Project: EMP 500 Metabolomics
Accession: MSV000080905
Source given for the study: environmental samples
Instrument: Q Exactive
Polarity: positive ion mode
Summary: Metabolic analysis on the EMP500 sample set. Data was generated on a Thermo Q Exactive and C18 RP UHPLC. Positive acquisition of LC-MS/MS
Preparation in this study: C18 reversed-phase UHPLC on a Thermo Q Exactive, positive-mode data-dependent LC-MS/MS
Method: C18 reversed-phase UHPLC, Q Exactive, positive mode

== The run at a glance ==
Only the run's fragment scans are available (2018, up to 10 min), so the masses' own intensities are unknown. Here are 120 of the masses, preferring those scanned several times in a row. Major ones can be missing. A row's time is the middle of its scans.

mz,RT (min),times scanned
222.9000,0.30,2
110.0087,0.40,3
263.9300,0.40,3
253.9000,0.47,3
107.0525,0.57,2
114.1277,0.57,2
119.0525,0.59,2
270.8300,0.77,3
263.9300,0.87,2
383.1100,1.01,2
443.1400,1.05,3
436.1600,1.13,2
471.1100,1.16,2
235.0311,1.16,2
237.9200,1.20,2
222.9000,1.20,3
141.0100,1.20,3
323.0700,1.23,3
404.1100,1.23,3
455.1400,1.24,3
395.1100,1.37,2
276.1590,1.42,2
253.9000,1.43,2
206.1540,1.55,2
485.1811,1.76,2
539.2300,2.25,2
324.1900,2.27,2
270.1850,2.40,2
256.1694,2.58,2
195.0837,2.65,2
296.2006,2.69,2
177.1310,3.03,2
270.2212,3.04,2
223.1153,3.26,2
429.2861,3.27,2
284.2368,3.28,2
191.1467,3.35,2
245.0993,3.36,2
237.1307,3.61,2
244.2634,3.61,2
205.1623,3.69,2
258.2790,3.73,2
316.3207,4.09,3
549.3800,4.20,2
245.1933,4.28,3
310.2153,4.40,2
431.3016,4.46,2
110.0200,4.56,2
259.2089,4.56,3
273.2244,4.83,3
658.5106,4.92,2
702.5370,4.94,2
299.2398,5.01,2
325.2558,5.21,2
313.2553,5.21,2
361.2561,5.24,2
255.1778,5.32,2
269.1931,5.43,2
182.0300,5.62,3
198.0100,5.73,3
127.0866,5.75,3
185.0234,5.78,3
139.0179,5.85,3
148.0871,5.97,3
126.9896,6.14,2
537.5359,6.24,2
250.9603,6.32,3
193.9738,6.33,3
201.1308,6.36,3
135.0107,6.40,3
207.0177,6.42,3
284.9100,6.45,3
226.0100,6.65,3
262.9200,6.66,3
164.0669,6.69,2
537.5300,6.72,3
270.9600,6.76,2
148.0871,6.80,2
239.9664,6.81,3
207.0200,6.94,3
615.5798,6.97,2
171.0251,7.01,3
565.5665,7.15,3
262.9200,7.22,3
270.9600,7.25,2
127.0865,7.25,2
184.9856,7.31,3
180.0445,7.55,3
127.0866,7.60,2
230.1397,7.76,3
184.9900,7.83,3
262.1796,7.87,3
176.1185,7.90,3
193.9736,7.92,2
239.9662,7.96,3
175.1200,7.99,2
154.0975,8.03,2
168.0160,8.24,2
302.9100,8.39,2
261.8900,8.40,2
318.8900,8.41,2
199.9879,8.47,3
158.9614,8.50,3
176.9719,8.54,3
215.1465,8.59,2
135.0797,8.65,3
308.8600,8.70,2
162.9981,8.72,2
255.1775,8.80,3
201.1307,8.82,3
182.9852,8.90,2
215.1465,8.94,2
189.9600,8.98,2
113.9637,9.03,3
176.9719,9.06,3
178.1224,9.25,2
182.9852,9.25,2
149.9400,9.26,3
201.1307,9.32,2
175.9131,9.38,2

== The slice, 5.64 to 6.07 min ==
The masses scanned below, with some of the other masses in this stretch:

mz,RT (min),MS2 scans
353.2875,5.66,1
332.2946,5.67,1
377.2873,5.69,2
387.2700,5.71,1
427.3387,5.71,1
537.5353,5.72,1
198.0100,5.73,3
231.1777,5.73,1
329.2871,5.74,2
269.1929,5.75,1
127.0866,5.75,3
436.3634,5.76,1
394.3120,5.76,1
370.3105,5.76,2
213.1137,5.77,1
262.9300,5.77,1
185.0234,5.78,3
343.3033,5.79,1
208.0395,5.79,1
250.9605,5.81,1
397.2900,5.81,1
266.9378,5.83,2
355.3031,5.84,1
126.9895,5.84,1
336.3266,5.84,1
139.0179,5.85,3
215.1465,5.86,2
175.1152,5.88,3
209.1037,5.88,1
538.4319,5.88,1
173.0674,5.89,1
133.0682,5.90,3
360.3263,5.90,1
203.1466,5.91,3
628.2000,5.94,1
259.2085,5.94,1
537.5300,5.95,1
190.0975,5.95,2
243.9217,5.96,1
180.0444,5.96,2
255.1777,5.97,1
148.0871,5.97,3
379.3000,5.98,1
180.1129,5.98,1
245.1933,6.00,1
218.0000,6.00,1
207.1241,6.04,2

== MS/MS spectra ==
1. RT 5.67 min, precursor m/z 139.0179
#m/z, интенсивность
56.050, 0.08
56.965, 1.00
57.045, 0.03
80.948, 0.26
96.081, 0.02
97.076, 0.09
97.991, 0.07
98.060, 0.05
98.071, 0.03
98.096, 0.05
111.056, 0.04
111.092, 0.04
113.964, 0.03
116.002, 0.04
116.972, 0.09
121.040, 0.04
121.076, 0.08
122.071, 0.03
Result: Reads as inorganic or metal-containing ion. This scan alone may not settle the call. (p = 0.78)

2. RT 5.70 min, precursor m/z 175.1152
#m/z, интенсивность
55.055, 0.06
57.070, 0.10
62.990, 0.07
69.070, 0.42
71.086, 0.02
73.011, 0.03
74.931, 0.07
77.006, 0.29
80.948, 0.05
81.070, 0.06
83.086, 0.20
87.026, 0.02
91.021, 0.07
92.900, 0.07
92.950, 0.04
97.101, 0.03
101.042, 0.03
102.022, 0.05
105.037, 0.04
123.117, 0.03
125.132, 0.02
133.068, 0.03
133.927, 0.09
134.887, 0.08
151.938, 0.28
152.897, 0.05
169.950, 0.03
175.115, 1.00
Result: Tentative composition C9H19OS+. (p = 0.55).
Structure candidates for C9H18OS [M+H]+, most likely first: CCCCCCCCC=S=O (in silico) 0.13 | none of these 0.87

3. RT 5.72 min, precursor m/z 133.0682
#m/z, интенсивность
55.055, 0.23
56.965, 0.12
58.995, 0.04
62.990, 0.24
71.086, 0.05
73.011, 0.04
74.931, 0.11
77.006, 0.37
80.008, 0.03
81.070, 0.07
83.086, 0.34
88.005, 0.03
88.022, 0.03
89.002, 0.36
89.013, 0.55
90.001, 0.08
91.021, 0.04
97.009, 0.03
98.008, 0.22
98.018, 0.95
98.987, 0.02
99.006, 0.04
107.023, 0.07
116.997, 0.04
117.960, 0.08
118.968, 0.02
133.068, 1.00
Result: Neutral losses: C4H8 to 77.006. Likely formula C6H12OS ([M+H]+, ion C6H13OS+).

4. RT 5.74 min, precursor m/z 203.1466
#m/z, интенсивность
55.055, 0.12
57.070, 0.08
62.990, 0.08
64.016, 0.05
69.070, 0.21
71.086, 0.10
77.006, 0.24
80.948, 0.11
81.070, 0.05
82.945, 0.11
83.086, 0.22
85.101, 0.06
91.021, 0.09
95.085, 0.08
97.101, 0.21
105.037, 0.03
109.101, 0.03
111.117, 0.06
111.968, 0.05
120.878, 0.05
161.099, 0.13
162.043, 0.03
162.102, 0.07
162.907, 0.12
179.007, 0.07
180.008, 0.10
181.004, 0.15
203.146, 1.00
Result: Neutral losses: C3H6 to 161.099. Likely formula C11H22OS ([M+H]+, ion C11H23OS+). (p = 0.70)

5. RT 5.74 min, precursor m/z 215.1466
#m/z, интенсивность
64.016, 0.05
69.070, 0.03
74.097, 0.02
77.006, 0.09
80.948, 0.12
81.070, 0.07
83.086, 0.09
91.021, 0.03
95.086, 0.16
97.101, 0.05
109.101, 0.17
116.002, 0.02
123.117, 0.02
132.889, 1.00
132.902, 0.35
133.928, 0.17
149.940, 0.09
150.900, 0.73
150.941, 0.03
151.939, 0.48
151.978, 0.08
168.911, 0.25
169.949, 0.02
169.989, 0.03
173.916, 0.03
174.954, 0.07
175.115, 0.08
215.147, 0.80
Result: Tentative composition C12H23OS+. This spectrum alone may not be enough to confirm it. Some main peaks are unassigned, so the spectrum may be mixed.

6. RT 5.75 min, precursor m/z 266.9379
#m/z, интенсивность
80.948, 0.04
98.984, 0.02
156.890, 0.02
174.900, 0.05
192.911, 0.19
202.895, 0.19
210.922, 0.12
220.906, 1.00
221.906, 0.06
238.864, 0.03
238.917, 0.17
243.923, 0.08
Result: Reads as inorganic or metal-containing ion. (p = 0.80)

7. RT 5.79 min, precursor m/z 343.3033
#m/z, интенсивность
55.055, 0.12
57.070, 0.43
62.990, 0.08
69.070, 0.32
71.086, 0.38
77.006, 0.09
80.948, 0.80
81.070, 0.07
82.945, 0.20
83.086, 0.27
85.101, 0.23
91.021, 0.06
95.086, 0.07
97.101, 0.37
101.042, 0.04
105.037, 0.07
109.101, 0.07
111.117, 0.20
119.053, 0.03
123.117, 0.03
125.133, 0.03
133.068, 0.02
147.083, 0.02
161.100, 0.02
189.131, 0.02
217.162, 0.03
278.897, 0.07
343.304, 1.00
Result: By mass alone: 97.101 C7H13+, 83.086 C6H11+, 71.086 C5H11+, 69.070 C5H9+, 57.070 C4H9+.

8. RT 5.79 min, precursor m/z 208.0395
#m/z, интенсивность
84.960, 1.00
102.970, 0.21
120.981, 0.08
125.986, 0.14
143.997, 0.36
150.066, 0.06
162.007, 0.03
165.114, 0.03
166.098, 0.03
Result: Reads as calcium adduct ion (CaC7H10N3O2+). (p = 0.80)

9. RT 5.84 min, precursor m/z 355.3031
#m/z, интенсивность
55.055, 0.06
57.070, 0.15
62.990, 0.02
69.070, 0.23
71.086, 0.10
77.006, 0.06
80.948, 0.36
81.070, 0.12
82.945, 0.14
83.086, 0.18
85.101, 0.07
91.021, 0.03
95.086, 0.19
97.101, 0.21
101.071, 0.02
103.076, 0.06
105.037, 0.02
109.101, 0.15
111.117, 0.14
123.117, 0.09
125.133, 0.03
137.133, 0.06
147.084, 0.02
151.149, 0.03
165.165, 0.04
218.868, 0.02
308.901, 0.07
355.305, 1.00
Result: By mass alone: 97.101 C7H13+, 95.086 C7H11+, 83.086 C6H11+, 69.070 C5H9+, 57.070 C4H9+.

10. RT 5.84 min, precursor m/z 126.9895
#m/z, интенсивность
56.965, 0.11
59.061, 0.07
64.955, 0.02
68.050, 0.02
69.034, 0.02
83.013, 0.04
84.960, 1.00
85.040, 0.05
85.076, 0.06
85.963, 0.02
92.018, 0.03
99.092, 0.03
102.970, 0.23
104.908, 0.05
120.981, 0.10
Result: Reads as inorganic or metal-containing ion. (p = 0.80)

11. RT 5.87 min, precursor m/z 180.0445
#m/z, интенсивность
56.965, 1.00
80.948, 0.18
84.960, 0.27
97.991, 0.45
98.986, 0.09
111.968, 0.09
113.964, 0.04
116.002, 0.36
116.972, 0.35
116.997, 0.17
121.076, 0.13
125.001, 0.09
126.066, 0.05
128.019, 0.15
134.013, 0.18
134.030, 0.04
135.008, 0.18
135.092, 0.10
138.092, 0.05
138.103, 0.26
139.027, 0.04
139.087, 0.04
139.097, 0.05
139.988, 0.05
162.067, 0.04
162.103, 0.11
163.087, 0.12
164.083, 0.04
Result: No confident match or formula.

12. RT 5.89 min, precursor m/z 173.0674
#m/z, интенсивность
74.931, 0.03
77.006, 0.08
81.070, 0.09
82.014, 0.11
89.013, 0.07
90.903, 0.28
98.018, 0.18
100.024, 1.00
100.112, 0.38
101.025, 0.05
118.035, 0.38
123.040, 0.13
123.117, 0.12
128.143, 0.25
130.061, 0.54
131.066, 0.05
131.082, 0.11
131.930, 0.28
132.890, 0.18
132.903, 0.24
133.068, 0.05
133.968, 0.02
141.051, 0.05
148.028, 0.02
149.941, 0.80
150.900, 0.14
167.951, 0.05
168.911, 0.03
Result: Neutral losses: HNCO to 130.061. By mass alone: 81.070 C6H9+.

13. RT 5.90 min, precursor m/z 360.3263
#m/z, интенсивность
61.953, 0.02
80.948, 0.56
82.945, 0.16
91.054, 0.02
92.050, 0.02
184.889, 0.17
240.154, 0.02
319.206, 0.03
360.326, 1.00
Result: Ion formula C24H42NO+; adduct and structure open. This scan alone may not settle the call.

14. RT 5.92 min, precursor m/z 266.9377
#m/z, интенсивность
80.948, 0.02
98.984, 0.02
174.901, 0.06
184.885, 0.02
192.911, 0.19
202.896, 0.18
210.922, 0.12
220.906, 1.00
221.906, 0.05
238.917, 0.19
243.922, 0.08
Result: Reads as inorganic or metal-containing ion. (p = 0.80)

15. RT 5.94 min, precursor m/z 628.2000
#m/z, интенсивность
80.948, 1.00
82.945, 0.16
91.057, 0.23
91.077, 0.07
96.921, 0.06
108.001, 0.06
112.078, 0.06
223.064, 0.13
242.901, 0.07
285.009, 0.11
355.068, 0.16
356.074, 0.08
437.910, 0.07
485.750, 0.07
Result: Reads as siloxane background ion. This scan alone may not settle the call. (p = 0.93)

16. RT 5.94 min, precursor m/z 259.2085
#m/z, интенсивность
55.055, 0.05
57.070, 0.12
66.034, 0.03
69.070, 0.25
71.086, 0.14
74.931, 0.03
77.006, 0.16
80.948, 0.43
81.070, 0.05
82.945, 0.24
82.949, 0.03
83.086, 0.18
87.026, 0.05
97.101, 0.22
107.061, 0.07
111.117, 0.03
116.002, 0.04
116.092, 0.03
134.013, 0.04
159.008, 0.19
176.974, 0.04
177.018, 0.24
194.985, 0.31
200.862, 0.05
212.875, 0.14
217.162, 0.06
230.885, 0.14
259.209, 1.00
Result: Neutral losses: C3H6 to 217.162. By mass alone: 97.101 C7H13+, 83.086 C6H11+, 71.086 C5H11+, 69.070 C5H9+, 57.070 C4H9+.

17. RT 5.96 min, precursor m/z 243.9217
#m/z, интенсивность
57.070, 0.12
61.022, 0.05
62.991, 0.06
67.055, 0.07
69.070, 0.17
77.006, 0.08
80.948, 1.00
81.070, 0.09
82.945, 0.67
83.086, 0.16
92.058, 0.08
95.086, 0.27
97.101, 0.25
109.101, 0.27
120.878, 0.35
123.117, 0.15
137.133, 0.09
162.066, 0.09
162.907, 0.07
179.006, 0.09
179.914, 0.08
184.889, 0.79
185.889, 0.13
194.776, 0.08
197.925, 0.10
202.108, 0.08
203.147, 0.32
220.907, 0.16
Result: Unknown.

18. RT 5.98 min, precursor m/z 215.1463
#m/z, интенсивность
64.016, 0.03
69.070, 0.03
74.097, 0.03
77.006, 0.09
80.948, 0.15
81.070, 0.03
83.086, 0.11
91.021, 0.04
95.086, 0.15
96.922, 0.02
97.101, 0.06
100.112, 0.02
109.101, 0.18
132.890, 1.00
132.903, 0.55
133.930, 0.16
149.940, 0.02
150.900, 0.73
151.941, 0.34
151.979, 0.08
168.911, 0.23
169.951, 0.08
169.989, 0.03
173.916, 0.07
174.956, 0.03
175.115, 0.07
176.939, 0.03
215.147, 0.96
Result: Tentative composition C12H23OS+. This scan alone may not settle the call. Some main peaks are unassigned, so the spectrum may be mixed.

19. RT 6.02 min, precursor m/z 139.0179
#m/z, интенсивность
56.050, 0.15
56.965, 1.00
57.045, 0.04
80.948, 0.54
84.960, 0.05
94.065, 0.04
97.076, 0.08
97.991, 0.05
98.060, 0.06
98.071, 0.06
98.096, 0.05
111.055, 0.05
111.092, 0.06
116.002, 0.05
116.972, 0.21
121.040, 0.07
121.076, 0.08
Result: No annotation.

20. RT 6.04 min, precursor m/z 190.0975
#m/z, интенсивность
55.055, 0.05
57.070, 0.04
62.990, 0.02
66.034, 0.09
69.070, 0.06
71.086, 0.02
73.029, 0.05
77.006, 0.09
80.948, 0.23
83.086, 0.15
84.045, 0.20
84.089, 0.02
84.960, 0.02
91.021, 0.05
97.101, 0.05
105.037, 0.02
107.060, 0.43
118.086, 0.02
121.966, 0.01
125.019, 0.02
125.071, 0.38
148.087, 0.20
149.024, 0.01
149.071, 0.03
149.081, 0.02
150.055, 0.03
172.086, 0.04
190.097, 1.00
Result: Neutral losses: C2H2O to 148.087. Assigned product ions: 148.087 C8H10N3+, 125.071 C6H9N2O+, 107.060 C6H7N2+, 84.045 C4H6NO+, 69.070 C5H9+, 66.034 C4H4N+. Likely formula C10H11N3O ([M+H]+, ion C10H12N3O+). (p = 0.89).
Structure candidates for C10H11N3O [M+H]+, most likely first: Cc1cc(C)n2c(=O)cc(C)nc2n1 (in silico) 0.16 | none of these 0.84

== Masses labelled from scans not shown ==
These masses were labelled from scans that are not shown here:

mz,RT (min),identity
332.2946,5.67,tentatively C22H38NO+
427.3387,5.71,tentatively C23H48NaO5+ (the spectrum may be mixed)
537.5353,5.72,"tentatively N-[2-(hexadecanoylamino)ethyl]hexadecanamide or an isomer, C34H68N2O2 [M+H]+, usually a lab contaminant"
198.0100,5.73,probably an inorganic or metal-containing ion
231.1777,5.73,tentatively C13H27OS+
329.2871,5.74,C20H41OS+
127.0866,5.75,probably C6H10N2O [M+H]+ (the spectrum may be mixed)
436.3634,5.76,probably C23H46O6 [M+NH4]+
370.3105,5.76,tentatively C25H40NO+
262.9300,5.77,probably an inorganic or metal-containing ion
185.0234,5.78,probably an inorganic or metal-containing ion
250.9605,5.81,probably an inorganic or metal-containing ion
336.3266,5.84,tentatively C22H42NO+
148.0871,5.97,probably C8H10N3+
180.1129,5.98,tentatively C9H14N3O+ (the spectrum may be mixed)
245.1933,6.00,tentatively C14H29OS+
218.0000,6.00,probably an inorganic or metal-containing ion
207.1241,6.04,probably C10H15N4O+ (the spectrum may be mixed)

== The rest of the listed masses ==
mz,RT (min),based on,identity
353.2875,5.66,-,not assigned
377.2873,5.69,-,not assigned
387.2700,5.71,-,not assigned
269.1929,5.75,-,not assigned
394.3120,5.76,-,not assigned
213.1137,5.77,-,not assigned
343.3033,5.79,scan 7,not assigned
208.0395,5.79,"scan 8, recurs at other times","probably a calcium adduct ion (perhaps background, or a peak's tail)"
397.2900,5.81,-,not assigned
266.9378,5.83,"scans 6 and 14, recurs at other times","probably an inorganic or metal-containing ion (perhaps background, or a peak's tail)"
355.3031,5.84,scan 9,not assigned
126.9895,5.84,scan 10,probably an inorganic or metal-containing ion
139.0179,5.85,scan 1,probably an inorganic or metal-containing ion
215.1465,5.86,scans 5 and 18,tentatively C12H23OS+ (the spectrum may be mixed)
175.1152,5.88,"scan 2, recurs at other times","tentatively C9H19OS+ (perhaps background, or a peak's tail)"
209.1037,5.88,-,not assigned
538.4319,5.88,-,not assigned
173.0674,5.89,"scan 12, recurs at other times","not assigned (perhaps background, or a peak's tail)"
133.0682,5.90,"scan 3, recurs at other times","probably C6H12OS [M+H]+ (perhaps background, or a peak's tail)"
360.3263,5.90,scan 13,probably C24H42NO+
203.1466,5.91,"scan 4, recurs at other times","probably C11H22OS [M+H]+ (perhaps background, or a peak's tail)"
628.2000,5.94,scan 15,probably a siloxane background ion
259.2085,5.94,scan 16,not assigned
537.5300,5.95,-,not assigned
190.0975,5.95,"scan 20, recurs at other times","probably C10H11N3O [M+H]+ (perhaps background, or a peak's tail)"
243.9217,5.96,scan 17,not assigned
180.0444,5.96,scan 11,not assigned
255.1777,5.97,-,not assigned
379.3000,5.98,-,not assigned